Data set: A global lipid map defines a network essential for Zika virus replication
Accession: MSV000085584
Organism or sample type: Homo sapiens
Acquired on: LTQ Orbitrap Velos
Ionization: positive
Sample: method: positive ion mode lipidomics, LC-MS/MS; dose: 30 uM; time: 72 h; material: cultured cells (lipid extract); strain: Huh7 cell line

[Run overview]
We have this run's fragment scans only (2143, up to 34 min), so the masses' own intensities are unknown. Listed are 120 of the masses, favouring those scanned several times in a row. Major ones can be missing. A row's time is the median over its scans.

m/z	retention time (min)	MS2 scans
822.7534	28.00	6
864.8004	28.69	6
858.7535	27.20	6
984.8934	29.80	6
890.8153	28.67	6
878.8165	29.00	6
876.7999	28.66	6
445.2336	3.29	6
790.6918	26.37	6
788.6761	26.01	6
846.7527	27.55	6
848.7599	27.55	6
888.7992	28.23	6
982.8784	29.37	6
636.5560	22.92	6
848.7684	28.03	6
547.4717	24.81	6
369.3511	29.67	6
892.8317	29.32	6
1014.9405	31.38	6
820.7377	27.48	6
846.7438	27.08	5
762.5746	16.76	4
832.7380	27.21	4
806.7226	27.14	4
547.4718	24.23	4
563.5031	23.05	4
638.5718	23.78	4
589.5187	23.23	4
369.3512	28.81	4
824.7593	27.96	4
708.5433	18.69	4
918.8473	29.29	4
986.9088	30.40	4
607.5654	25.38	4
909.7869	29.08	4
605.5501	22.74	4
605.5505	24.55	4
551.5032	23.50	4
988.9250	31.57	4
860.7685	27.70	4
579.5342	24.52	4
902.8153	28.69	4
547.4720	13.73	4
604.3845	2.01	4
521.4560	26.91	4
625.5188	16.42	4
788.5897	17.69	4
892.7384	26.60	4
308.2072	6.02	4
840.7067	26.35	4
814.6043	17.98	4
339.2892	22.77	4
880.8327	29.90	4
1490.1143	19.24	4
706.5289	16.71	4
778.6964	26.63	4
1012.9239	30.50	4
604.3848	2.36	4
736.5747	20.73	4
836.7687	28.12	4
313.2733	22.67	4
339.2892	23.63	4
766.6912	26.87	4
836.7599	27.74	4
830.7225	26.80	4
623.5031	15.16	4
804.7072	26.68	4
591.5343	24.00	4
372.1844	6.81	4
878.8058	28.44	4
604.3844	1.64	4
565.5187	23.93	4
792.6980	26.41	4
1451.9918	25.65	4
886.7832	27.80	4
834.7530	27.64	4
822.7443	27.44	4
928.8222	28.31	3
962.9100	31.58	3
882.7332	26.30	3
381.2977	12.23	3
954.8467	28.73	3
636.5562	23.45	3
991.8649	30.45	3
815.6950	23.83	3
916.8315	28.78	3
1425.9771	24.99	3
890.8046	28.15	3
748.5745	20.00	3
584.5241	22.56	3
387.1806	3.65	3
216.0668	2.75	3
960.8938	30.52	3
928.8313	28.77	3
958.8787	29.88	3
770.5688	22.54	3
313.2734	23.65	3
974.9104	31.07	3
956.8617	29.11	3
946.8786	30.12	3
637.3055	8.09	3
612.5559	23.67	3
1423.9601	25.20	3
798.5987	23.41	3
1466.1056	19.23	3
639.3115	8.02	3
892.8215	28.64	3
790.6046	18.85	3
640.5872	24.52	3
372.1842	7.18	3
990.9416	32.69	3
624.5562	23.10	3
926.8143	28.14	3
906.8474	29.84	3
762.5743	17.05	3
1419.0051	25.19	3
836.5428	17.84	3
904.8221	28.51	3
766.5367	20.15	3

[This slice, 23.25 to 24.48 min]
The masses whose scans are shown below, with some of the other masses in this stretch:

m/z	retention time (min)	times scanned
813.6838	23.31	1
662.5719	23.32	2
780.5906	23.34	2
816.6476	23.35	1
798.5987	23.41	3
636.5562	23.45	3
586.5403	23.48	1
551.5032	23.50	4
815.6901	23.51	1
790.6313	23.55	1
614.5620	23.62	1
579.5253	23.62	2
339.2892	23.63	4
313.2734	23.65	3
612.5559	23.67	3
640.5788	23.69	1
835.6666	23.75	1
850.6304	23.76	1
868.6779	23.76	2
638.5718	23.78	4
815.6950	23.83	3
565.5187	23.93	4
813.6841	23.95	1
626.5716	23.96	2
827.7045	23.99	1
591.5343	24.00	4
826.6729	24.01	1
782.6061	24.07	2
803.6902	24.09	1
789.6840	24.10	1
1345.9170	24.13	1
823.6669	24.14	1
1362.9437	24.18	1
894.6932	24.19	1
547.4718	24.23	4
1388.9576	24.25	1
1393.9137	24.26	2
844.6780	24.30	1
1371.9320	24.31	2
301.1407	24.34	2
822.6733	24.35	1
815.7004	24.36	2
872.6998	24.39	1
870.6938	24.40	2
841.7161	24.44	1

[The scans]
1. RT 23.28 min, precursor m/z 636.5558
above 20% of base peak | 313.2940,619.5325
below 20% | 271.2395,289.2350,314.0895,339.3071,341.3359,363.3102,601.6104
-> The ion is C39H74NO5+. A better scan would help confirm this. Much of the strong signal is not assigned to this ion.

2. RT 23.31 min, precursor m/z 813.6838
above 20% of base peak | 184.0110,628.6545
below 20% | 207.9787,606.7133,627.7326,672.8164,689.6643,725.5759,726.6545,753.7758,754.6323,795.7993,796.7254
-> Ion formula probably C47H94N2O6P+. A better scan would help confirm this.

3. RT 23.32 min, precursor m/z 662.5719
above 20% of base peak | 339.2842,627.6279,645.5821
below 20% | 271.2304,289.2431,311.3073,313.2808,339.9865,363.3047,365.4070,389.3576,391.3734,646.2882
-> Ion formula probably C41H76NO5+. Much of the strong signal is not assigned to this ion.

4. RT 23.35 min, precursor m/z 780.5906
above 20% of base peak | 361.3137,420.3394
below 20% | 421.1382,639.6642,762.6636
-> Ion formula probably C45H83NO7P+.

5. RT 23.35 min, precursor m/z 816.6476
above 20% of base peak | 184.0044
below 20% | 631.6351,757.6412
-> Ion formula probably C46H91NO8P+.

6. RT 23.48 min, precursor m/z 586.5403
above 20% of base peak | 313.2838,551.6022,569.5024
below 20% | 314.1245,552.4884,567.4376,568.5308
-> Ion formula probably C35H72NO5+. A better scan would help confirm this. Much of the strong signal is not assigned to this ion.

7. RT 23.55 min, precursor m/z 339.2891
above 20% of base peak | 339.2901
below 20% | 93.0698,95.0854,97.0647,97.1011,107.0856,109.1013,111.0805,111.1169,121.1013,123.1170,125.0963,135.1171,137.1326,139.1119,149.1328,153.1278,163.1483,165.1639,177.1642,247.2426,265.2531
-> C21H39O3+; most likely C21H40O4 as [M+H-H2O]+. No structure assigned. (p = 0.84).
Fragment ions: 339.2901 C21H39O3+ precursor; 265.2531 C18H33O+; 247.2426 C18H31+; 177.1642 C13H21+; 165.1639 C12H21+; 163.1483 C12H19+; 153.1278 C10H17O+; 149.1328 C11H17+; 139.1119 C9H15O+; 137.1326 C10H17+; 135.1171 C10H15+; 125.0963 C8H13O+; 123.1170 C9H15+; 121.1013 C9H13+; 111.1169 C8H15+; 111.0805 C7H11O+; 109.1013 C8H13+; 107.0856 C8H11+; 97.1011 C7H13+; 97.0647 C6H9O+; 95.0854 C7H11+; 93.0698 C7H9+

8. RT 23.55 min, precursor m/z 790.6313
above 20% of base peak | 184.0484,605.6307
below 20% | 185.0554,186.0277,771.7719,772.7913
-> Ion formula probably C44H89NO8P+.

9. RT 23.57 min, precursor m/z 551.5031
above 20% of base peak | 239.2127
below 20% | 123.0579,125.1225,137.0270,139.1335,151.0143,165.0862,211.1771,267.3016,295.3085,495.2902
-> The ion is C35H67O4+. A better scan would help confirm this. Much of the strong signal is not assigned to this ion.

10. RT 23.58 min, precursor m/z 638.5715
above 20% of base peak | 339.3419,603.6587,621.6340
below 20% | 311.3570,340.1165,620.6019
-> The ion is C39H76NO5+. A better scan would help confirm this. Much of the strong signal is not assigned to this ion.

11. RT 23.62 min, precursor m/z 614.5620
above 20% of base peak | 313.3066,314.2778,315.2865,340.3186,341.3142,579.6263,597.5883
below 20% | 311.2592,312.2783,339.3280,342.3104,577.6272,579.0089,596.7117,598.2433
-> Ion formula probably C37H74NO5+. The selected precursor is its M+2 isotope peak.

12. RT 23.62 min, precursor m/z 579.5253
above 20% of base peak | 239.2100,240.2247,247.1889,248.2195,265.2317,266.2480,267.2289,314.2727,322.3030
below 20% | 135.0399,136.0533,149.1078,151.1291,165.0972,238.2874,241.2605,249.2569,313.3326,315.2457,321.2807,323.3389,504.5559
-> Ion formula probably C37H69O4+. The selected precursor is its M+2 isotope peak.

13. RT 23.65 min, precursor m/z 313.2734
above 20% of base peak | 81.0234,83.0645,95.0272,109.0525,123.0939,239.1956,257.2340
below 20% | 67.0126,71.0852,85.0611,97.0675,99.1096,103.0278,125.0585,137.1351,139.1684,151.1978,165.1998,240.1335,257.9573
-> The ion is C19H37O3+. A better scan would help confirm this. Much of the strong signal is not assigned to this ion.

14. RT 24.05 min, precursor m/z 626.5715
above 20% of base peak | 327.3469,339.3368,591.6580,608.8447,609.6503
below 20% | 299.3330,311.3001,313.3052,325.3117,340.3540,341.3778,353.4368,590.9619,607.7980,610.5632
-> Ion formula probably C38H76NO5+. A better scan would help confirm this. Much of the strong signal is not assigned to this ion.

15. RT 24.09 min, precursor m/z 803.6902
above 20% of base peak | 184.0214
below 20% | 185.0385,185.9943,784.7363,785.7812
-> Ion formula probably C46H94N2O6P+. The selected precursor is its M+2 isotope peak.

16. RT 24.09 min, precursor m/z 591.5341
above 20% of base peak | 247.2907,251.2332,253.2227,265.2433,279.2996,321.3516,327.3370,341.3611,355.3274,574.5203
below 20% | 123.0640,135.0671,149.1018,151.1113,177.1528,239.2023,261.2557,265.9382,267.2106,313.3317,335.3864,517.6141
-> Ion formula probably C38H71O4+. Much of the strong signal is not assigned to this ion.

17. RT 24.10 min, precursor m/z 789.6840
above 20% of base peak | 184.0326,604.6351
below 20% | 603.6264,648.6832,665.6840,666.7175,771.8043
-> Ion formula probably C45H94N2O6P+.

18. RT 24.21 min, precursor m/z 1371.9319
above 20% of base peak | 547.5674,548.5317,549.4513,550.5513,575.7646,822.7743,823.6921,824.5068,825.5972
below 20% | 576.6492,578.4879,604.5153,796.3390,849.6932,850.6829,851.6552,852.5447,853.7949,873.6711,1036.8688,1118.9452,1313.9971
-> Ion formula probably C75H137O17P2+. This ion alone may not settle the call. Much of the strong signal is not assigned to this ion.

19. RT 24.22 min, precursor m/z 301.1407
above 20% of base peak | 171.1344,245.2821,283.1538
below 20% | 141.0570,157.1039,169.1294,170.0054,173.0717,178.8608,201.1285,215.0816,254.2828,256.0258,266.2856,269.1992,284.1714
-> The ion is C16H22NaO4+. This ion alone may not settle the call. Much of the strong signal is not assigned to this ion.

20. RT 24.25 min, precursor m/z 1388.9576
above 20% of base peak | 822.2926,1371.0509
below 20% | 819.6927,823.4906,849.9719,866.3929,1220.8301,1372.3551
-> Ion formula probably C75H140NO17P2+. This ion alone may not settle the call.

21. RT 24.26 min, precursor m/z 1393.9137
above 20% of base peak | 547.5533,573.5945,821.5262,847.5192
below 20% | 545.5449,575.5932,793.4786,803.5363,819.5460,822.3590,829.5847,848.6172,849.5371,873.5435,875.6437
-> Ion formula probably C75H136NaO17P2+. A better scan would help confirm this. Much of the strong signal is not assigned to this ion.

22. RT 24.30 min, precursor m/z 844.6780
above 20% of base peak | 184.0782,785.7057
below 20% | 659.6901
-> The ion is C48H95NO8P+. Much of the strong signal is not assigned to this ion.

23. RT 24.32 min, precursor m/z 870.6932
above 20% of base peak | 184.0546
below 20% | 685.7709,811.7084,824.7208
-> The ion is C50H97NO8P+. A better scan would help confirm this. Much of the strong signal is not assigned to this ion.

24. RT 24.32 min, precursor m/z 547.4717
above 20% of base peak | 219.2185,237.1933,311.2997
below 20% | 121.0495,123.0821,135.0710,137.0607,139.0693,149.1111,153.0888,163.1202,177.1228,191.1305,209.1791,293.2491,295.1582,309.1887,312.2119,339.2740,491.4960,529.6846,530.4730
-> Ion formula probably C35H63O4+. A better scan would help confirm this. Much of the strong signal is not assigned to this ion.

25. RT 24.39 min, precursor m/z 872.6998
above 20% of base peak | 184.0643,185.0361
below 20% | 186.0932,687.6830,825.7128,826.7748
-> A weak lead: PC 42:2, C50H97NO8P, [M]+. The selected precursor is its M+2 isotope peak. (p = 0.62)

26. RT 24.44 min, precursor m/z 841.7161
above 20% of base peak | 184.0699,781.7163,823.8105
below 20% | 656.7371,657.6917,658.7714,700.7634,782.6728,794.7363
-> Ion formula probably C49H98N2O6P+. This ion alone may not settle the call.

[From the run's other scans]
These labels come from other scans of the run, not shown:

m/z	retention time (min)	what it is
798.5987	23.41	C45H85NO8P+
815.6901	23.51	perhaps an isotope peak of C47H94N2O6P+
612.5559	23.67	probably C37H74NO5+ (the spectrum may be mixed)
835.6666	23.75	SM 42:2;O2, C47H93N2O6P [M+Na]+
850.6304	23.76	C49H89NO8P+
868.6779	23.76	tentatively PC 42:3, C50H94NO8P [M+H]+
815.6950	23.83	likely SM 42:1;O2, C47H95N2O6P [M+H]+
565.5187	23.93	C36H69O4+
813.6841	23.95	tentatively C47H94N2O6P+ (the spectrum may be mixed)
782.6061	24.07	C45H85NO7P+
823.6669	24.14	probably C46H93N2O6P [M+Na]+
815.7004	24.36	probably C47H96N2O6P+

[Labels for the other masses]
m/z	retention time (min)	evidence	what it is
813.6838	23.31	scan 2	tentatively C47H94N2O6P+
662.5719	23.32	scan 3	tentatively C41H76NO5+ (the spectrum may be mixed)
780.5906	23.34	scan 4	tentatively C45H83NO7P+
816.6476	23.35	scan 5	tentatively C46H91NO8P+
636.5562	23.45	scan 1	probably C39H74NO5+ (the spectrum may be mixed)
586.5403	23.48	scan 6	tentatively C35H72NO5+ (the spectrum may be mixed)
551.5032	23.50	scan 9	probably C35H67O4+ (the spectrum may be mixed)
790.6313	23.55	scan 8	tentatively C44H89NO8P+
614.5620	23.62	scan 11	perhaps an isotope peak of C37H74NO5+
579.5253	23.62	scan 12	perhaps an isotope peak of C37H69O4+
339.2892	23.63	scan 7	probably C21H40O4 [M+H-H2O]+
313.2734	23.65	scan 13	probably C19H37O3+ (the spectrum may be mixed)
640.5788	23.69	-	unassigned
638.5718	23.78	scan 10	probably C39H76NO5+ (the spectrum may be mixed)
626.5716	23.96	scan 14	tentatively C38H76NO5+ (the spectrum may be mixed)
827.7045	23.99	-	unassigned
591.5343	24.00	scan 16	tentatively C38H71O4+ (the spectrum may be mixed)
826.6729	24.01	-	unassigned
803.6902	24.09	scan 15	perhaps an isotope peak of C46H94N2O6P+
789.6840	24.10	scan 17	tentatively C45H94N2O6P+
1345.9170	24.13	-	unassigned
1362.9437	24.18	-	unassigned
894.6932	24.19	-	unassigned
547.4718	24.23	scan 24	tentatively C35H63O4+ (the spectrum may be mixed)
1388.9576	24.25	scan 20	tentatively C75H140NO17P2+
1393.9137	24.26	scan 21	tentatively C75H136NaO17P2+ (the spectrum may be mixed)
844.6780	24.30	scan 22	probably C48H95NO8P+ (the spectrum may be mixed)
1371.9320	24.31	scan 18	tentatively C75H137O17P2+ (the spectrum may be mixed)
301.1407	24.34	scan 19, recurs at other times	probably C16H22NaO4+ (the spectrum may be mixed) (perhaps background, or a peak's tail)
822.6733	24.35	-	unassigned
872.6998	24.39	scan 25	perhaps an isotope peak of C50H97NO8P+
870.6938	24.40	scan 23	probably C50H97NO8P+ (the spectrum may be mixed)
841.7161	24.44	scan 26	tentatively C49H98N2O6P+